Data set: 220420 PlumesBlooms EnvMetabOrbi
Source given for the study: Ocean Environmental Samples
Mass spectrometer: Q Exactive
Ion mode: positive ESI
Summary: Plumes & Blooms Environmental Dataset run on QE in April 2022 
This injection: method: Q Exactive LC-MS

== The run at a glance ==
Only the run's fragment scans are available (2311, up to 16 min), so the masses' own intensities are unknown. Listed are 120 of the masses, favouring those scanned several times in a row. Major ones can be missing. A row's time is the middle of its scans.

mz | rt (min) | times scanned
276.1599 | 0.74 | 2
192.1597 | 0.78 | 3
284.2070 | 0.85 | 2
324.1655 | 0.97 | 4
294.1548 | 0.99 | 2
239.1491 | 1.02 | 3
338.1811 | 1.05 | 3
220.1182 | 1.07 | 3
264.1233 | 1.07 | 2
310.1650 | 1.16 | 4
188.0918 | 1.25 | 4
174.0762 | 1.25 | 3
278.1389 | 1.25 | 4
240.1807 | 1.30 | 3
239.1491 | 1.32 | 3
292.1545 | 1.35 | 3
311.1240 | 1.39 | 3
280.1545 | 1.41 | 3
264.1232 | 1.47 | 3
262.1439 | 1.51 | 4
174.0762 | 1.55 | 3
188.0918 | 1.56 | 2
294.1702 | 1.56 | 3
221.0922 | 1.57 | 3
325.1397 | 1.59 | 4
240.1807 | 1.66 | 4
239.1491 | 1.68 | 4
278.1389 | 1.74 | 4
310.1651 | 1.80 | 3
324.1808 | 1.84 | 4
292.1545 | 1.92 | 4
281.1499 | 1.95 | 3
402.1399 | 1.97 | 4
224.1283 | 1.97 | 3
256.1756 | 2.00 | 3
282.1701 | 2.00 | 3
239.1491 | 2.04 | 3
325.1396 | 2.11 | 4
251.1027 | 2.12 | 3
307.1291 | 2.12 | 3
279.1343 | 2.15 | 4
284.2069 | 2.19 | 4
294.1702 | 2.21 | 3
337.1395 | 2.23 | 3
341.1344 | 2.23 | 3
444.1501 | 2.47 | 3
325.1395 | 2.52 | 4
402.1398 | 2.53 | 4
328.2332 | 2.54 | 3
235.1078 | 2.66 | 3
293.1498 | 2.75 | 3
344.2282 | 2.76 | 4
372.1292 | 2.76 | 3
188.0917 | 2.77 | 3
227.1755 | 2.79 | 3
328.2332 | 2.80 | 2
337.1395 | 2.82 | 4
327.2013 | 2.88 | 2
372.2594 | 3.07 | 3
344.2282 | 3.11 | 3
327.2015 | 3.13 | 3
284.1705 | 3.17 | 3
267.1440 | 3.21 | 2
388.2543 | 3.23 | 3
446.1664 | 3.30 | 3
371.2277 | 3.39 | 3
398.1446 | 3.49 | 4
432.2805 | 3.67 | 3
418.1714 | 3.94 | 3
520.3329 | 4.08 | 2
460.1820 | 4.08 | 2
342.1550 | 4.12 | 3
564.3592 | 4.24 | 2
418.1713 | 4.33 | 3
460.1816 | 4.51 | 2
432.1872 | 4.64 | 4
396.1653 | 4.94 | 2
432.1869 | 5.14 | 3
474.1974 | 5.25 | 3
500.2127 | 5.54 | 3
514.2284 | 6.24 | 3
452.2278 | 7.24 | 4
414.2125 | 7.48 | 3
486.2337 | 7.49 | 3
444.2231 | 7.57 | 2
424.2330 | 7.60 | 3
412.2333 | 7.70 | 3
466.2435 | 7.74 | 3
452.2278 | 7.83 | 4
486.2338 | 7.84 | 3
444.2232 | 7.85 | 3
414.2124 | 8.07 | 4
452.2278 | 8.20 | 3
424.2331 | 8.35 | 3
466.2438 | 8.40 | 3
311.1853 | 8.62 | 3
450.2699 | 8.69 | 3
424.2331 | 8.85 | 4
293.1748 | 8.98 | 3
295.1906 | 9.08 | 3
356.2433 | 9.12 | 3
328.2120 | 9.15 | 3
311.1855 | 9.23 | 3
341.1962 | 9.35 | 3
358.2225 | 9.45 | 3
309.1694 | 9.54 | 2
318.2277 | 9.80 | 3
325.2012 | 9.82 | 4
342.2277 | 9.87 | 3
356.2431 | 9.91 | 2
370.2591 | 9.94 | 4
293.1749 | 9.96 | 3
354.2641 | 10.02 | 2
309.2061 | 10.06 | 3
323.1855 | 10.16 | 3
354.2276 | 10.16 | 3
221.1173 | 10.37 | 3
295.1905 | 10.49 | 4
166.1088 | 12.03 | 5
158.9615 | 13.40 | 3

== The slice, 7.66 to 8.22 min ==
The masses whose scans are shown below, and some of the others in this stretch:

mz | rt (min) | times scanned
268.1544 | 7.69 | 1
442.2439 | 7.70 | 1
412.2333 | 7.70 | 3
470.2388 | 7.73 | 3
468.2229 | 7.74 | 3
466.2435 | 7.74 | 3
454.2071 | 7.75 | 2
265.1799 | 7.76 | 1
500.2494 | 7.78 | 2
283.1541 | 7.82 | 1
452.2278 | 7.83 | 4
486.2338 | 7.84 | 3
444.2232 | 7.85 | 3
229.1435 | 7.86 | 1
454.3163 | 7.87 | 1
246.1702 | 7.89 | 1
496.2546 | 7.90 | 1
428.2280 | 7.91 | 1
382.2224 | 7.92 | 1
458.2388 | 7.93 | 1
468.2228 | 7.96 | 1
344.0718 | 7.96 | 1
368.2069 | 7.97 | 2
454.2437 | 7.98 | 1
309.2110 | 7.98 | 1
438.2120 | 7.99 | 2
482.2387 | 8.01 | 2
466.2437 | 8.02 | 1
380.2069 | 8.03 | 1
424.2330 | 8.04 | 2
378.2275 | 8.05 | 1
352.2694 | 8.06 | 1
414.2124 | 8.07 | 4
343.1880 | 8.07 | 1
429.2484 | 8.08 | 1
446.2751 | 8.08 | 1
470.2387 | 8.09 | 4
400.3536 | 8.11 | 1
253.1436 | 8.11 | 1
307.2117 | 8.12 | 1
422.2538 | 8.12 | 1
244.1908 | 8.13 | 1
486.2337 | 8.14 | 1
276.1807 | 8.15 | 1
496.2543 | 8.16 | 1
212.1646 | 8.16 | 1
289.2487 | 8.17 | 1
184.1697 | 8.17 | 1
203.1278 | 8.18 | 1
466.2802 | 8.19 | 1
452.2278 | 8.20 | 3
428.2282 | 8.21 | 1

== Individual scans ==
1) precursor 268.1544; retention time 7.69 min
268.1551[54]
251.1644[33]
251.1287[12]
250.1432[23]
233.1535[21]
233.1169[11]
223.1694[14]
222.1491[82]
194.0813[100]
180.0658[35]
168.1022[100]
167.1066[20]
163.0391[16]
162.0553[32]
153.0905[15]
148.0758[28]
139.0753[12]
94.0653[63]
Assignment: Likely formula C14H21NO4 ([M+H]+, ion C14H22NO4+).
Peak formulas, by exact mass:
  268.1551 = precursor
  251.1287 = C14H19O4+
  250.1432 = C14H20NO3+
  233.1169 = C14H17O3+
  222.1491 = C13H20NO2+
  194.0813 = C10H12NO3+
  180.0658 = C9H10NO3+
  168.1022 = C9H14NO2+
  167.1066 = C10H15O2+
  153.0905 = C9H13O2+
  148.0758 = C9H10NO+
  139.0753 = C8H11O2+
  94.0653 = C6H8N+

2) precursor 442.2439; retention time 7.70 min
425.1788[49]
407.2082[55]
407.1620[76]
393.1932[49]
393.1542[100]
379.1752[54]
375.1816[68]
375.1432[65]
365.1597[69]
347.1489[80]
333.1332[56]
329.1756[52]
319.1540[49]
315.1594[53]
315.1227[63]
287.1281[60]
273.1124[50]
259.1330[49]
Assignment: Likely formula C22H32O8 ([M+NH4]+, ion C22H36NO8+).

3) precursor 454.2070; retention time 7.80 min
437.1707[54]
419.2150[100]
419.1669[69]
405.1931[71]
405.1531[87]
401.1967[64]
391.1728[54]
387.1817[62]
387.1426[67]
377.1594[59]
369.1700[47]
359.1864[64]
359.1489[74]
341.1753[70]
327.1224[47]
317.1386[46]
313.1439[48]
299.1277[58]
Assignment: Likely formula C22H28O9 ([M+NH4]+, ion C22H32NO9+).

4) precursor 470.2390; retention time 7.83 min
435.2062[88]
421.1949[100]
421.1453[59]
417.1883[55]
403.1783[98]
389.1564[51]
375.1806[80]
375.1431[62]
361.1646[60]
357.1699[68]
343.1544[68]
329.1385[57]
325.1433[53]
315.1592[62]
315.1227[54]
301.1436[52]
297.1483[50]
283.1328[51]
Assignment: The ion is C23H36NO9+.

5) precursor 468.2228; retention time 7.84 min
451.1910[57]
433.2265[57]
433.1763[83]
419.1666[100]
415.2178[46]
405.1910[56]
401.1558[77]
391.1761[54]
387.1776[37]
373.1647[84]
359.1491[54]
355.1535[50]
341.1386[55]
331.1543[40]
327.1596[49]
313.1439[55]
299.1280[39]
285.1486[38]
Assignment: The ion is C23H34NO9+.
Peak formulas, by exact mass:
  405.1910 = C22H29O7+
  391.1761 = C21H27O7+
  373.1647 = C21H25O6+
  359.1491 = C20H23O6+
  355.1535 = C21H23O5+
  341.1386 = C20H21O5+
  331.1543 = C19H23O5+
  327.1596 = C20H23O4+
  285.1486 = C18H21O3+

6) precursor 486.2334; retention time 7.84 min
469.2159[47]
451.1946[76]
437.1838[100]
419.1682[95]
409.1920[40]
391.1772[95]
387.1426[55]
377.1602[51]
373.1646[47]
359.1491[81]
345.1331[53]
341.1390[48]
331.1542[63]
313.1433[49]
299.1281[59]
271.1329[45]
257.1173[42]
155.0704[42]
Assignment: Likely formula C23H32O10 ([M+NH4]+, ion C23H36NO10+).

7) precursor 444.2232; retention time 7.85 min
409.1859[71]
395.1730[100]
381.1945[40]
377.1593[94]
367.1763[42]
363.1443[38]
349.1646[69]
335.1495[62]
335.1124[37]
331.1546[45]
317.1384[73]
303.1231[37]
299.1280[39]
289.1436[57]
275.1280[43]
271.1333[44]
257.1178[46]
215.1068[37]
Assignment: Likely formula C21H30O9 ([M+NH4]+, ion C21H34NO9+).
Peak formulas, by exact mass:
  409.1859 = C21H29O8+
  377.1593 = C20H25O7+
  367.1763 = C19H27O7+
  363.1443 = C19H23O7+
  349.1646 = C19H25O6+
  335.1495 = C18H23O6+
  331.1546 = C19H23O5+
  317.1384 = C18H21O5+
  299.1280 = C18H19O4+
  215.1068 = C14H15O2+

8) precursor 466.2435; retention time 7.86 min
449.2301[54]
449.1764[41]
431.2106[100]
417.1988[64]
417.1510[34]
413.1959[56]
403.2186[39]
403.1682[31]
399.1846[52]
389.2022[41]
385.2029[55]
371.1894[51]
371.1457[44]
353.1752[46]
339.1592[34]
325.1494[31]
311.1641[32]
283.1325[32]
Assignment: Likely formula C24H32O8 ([M+NH4]+, ion C24H36NO8+).

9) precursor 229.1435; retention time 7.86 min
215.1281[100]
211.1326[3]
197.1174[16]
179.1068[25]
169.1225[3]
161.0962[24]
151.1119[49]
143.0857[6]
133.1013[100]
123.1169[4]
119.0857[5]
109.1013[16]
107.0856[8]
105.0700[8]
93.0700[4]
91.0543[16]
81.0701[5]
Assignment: The ion is C12H21O4+.
Peak formulas, by exact mass:
  215.1281 = C11H19O4+
  197.1174 = C11H17O3+
  179.1068 = C11H15O2+
  161.0962 = C11H13O+
  151.1119 = C10H15O+
  143.0857 = C11H11+
  133.1013 = C10H13+
  119.0857 = C9H11+
  109.1013 = C8H13+
  107.0856 = C8H11+
  105.0700 = C8H9+
  93.0700 = C7H9+
  91.0543 = C7H7+
  81.0701 = C6H9+

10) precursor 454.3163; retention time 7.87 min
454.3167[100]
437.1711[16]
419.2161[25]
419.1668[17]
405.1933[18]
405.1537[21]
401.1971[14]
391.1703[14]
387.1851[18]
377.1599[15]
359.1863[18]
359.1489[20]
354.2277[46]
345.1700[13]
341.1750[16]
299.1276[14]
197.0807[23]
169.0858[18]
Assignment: Tentative composition C25H44NO6+. Some main peaks are unassigned, so the spectrum may be mixed.

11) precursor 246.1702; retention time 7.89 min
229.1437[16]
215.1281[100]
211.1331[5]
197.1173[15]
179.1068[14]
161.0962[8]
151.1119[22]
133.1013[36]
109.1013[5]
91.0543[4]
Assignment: The ion is C12H24NO4+.
Peak formulas, by exact mass:
  229.1437 = C12H21O4+
  215.1281 = C11H19O4+
  211.1331 = C12H19O3+
  197.1173 = C11H17O3+
  179.1068 = C11H15O2+
  161.0962 = C11H13O+
  151.1119 = C10H15O+
  133.1013 = C10H13+
  109.1013 = C8H13+
  91.0543 = C7H7+

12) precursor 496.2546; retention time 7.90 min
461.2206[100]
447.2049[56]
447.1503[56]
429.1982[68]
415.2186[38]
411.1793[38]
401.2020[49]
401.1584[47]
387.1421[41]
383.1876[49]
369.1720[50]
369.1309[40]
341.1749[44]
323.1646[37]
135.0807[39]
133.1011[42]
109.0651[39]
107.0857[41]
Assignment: Likely formula C25H34O9 ([M+NH4]+, ion C25H38NO9+).

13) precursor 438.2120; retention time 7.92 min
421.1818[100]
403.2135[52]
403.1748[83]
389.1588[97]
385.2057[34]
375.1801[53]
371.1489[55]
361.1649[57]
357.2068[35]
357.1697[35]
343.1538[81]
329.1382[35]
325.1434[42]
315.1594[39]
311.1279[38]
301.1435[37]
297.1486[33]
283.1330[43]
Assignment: Likely formula C22H28O8 ([M+NH4]+, ion C22H32NO8+). Class: Prenol lipids.
Peak formulas, by exact mass:
  403.1748 = C22H27O7+
  389.1588 = C21H25O7+
  375.1801 = C21H27O6+
  371.1489 = C21H23O6+
  361.1649 = C20H25O6+
  357.1697 = C21H25O5+
  343.1538 = C20H23O5+
  329.1382 = C19H21O5+
  325.1434 = C20H21O4+
  315.1594 = C19H23O4+
  311.1279 = C19H19O4+
  301.1435 = C18H21O4+
  297.1486 = C19H21O3+

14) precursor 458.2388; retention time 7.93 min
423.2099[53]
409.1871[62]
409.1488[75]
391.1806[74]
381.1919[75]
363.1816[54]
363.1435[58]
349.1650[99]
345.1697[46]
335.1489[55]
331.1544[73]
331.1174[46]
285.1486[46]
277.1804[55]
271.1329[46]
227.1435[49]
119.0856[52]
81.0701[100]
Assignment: Likely formula C22H32O9 ([M+NH4]+, ion C22H36NO9+).
Peak formulas, by exact mass:
  409.1871 = C21H29O8+
  381.1919 = C20H29O7+
  363.1816 = C20H27O6+
  363.1435 = C19H23O7+
  349.1650 = C19H25O6+
  345.1697 = C20H25O5+
  331.1544 = C19H23O5+
  277.1804 = C17H25O3+
  227.1435 = C16H19O+
  119.0856 = C9H11+
  81.0701 = C6H9+

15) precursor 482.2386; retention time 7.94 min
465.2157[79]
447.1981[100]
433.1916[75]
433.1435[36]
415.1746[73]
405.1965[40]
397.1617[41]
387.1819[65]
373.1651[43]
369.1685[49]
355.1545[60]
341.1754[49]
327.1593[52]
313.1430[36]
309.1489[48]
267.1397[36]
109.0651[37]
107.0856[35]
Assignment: Likely formula C24H32O9 ([M+NH4]+, ion C24H36NO9+).

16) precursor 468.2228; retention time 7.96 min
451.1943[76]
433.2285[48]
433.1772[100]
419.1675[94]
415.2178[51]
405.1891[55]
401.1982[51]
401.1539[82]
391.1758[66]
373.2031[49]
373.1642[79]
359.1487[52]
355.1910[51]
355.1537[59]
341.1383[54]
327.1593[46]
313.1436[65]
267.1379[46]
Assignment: Likely formula C23H30O9 ([M+NH4]+, ion C23H34NO9+).
Peak formulas, by exact mass:
  391.1758 = C21H27O7+
  373.1642 = C21H25O6+
  359.1487 = C20H23O6+
  355.1910 = C22H27O4+
  355.1537 = C21H23O5+
  341.1383 = C20H21O5+
  327.1593 = C20H23O4+

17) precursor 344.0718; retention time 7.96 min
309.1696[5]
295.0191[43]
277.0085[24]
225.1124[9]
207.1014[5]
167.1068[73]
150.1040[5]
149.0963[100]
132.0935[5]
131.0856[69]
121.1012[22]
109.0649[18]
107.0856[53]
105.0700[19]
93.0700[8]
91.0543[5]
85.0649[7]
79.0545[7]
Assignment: Small ions: 131.0856 C10H11+, 121.1012 C9H13+, 109.0649 C7H9O+, 107.0856 C8H11+, 105.0700 C8H9+, 93.0700 C7H9+, 91.0543 C7H7+, 85.0649 C5H9O+, 79.0545 C6H7+. Formula candidates: C8H20NNaO10P+ 0.16. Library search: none.

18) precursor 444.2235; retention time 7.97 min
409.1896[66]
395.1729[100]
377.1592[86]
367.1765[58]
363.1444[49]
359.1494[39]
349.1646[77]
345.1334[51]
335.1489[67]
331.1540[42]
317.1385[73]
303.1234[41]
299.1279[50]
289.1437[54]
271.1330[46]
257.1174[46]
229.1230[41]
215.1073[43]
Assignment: The ion is C21H34NO9+.
Peak formulas, by exact mass:
  377.1592 = C20H25O7+
  367.1765 = C19H27O7+
  363.1444 = C19H23O7+
  359.1494 = C20H23O6+
  349.1646 = C19H25O6+
  345.1334 = C19H21O6+
  335.1489 = C18H23O6+
  331.1540 = C19H23O5+
  317.1385 = C18H21O5+
  299.1279 = C18H19O4+
  229.1230 = C15H17O2+
  215.1073 = C14H15O2+

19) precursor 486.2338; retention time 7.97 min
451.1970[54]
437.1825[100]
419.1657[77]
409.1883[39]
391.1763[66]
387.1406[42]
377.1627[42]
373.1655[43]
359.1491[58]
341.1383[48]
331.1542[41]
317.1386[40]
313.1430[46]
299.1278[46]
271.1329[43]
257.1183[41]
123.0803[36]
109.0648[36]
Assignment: Likely formula C23H32O10 ([M+NH4]+, ion C23H36NO10+).

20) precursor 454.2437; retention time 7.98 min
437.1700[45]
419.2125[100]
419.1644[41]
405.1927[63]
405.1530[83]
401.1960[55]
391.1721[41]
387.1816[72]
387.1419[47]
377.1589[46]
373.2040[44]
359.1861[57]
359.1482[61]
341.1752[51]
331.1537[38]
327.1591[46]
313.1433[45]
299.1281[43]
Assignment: The ion is C23H36NO8+.

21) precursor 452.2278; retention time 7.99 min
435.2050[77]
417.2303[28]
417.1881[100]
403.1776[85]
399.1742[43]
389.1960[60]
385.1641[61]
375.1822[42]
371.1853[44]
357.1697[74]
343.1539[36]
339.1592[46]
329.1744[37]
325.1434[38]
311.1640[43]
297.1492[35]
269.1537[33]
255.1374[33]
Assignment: The ion is C23H34NO8+. Class: Prenol lipids.
Peak formulas, by exact mass:
  389.1960 = C22H29O6+
  385.1641 = C22H25O6+
  371.1853 = C22H27O5+
  357.1697 = C21H25O5+
  343.1539 = C20H23O5+
  339.1592 = C21H23O4+
  329.1744 = C20H25O4+
  325.1434 = C20H21O4+
  311.1640 = C20H23O3+
  269.1537 = C18H21O2+
  255.1374 = C17H19O2+

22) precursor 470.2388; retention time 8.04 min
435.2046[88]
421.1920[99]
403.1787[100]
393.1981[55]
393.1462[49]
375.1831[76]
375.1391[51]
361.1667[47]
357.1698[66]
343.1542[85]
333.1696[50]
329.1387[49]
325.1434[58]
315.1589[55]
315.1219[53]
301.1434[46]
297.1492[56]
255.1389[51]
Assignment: The ion is C23H36NO9+.

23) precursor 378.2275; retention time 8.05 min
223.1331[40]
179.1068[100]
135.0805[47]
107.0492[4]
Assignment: The ion is C21H32NO5+. Class: Benzene and substituted derivatives.
Peak formulas, by exact mass:
  223.1331 = C13H19O3+
  179.1068 = C11H15O2+
  135.0805 = C9H11O+

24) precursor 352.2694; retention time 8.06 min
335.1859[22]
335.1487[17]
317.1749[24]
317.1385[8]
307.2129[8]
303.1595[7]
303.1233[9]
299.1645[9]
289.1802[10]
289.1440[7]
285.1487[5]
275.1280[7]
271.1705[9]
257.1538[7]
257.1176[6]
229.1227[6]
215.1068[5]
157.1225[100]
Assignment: Tentatively 2-[2-[2-(2-ethoxyethoxy)ethoxy]ethoxy]ethyl heptanoate, CCCCCCC(=O)OCCOCCOCCOCCOCC or a related isomer (C17H34O6, [M+NH4]+). Class: Fatty Acyls.
Peak formulas, by exact mass:
  157.1225 = C9H17O2+
Possible structures for C17H34O6 [M+NH4]+ (probability):
  2-[2-[2-(2-ethoxyethoxy)ethoxy]ethoxy]ethyl heptanoate, CCCCCCC(=O)OCCOCCOCCOCCOCC, p=22%
  none of these, p=78%

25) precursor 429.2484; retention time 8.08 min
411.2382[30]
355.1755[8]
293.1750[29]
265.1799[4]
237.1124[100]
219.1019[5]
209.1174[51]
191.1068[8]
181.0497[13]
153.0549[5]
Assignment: The ion is C22H37O8+.
Peak formulas, by exact mass:
  411.2382 = C22H35O7+
  355.1755 = C18H27O7+
  293.1750 = C17H25O4+
  237.1124 = C13H17O4+
  219.1019 = C13H15O3+
  209.1174 = C12H17O3+
  191.1068 = C12H15O2+
  181.0497 = C9H9O4+
  153.0549 = C8H9O3+

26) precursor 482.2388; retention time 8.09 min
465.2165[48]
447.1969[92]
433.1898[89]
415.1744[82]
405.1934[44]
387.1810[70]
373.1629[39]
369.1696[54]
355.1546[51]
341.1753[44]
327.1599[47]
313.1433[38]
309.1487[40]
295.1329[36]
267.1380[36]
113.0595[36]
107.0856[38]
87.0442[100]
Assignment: Likely formula C24H32O9 ([M+NH4]+, ion C24H36NO9+). A better scan would help confirm this.
Peak formulas, by exact mass:
  415.1744 = C23H27O7+
  387.1810 = C22H27O6+
  369.1696 = C22H25O5+
  355.1546 = C21H23O5+
  341.1753 = C21H25O4+
  113.0595 = C6H9O2+
  107.0856 = C8H11+
  87.0442 = C4H7O2+

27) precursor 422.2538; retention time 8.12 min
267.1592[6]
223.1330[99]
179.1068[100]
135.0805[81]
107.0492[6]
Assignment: The ion is C23H36NO6+. Class: Benzene and substituted derivatives.
Peak formulas, by exact mass:
  267.1592 = C15H23O4+
  223.1330 = C13H19O3+
  179.1068 = C11H15O2+
  135.0805 = C9H11O+
  107.0492 = C7H7O+

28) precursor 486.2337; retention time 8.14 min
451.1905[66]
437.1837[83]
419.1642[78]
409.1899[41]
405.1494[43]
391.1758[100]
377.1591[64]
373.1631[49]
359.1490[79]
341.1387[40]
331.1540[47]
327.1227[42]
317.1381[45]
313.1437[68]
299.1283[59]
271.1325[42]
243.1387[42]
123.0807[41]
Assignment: The ion is C23H36NO10+.
Peak formulas, by exact mass:
  391.1758 = C21H27O7+
  377.1591 = C20H25O7+
  359.1490 = C20H23O6+
  341.1387 = C20H21O5+
  243.1387 = C16H19O2+
  123.0807 = C8H11O+

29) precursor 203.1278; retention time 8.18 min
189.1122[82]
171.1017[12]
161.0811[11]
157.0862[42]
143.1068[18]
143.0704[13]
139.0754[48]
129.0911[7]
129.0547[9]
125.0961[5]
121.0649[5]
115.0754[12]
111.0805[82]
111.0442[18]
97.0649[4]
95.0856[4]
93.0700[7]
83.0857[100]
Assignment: Likely formula C10H18O4 ([M+H]+, ion C10H19O4+). Class: Fatty Acyls.
Peak formulas, by exact mass:
  189.1122 = C9H17O4+
  171.1017 = C9H15O3+
  161.0811 = C7H13O4+
  157.0862 = C8H13O3+
  143.1068 = C8H15O2+
  143.0704 = C7H11O3+
  139.0754 = C8H11O2+
  129.0911 = C7H13O2+
  129.0547 = C6H9O3+
  125.0961 = C8H13O+
  121.0649 = C8H9O+
  115.0754 = C6H11O2+
  111.0805 = C7H11O+
  111.0442 = C6H7O2+
  95.0856 = C7H11+
  93.0700 = C7H9+
  83.0857 = C6H11+
Possible structures for C10H18O4 [M+H]+ (probability):
  8-ethoxy-8-oxooctanoic acid, CCOC(=O)CCCCCCC(=O)O, p=18%
  Dimethyl suberate, COC(=O)CCCCCCC(=O)OC, p=13%
  Sebacic acid, O=C(O)CCCCCCCCC(=O)O, p=9%
  COC(=O)CCCCCCCC(=O)O, p=8%
  none of these, p=52%

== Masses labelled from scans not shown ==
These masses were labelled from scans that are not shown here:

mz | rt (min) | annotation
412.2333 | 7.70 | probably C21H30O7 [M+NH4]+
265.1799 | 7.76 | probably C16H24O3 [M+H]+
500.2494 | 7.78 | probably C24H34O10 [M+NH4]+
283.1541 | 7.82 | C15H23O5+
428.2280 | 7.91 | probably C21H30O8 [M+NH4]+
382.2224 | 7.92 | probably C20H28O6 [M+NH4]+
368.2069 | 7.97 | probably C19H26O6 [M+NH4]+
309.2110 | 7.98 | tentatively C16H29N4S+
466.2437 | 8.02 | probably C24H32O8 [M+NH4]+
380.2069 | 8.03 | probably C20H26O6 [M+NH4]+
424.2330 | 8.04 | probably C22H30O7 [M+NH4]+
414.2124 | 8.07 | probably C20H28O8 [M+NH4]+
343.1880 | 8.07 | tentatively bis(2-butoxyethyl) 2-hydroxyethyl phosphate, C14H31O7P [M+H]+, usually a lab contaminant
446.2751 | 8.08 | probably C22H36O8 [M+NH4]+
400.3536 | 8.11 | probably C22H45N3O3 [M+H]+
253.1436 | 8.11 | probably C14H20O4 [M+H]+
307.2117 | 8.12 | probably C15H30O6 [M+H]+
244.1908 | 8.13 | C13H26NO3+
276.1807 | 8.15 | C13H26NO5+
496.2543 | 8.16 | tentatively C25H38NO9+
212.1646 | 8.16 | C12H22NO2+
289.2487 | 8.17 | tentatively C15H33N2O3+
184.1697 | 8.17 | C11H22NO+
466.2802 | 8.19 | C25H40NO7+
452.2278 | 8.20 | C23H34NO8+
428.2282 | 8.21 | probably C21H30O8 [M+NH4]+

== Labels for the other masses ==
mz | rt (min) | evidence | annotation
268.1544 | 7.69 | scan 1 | probably C14H21NO4 [M+H]+
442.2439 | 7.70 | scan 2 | probably C22H32O8 [M+NH4]+
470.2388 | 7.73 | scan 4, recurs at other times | probably C23H36NO9+ (perhaps background, or a peak's tail)
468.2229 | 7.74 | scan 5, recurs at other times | C23H34NO9+ (perhaps background, or a peak's tail)
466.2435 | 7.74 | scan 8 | probably C24H32O8 [M+NH4]+
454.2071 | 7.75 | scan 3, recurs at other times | probably C22H28O9 [M+NH4]+ (perhaps background, or a peak's tail)
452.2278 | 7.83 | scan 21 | C23H34NO8+
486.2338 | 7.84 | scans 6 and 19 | probably C23H32O10 [M+NH4]+
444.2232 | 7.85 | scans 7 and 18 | probably C21H30O9 [M+NH4]+
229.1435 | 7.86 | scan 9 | C12H21O4+
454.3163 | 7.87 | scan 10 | tentatively C25H44NO6+ (the spectrum may be mixed)
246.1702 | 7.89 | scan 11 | C12H24NO4+
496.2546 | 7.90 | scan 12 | probably C25H34O9 [M+NH4]+
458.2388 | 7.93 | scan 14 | probably C22H32O9 [M+NH4]+
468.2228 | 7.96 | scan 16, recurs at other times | probably C23H30O9 [M+NH4]+ (perhaps background, or a peak's tail)
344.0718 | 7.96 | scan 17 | not assigned
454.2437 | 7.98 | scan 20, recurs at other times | probably C23H36NO8+ (perhaps background, or a peak's tail)
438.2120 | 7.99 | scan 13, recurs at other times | probably C22H28O8 [M+NH4]+ (perhaps background, or a peak's tail)
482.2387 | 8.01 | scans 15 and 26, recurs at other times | probably C24H32O9 [M+NH4]+ (perhaps background, or a peak's tail)
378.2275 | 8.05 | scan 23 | C21H32NO5+
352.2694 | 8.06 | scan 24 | tentatively 2-[2-[2-(2-ethoxyethoxy)ethoxy]ethoxy]ethyl heptanoate or an isomer, C17H34O6 [M+NH4]+, usually a lab contaminant
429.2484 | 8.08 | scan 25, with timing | probably [M+H]+ of the molecule that gives 446.2751 (C22H36O8)
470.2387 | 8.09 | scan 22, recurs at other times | probably C23H36NO9+ (perhaps background, or a peak's tail)
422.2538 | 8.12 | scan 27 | C23H36NO6+
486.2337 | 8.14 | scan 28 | C23H36NO10+
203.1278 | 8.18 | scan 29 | probably C10H18O4 [M+H]+

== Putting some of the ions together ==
- At 8.08 min, 2 masses probably come from one molecule, C22H36O8: 446.2751 [M+NH4]+ and 429.2484 [M+H]+.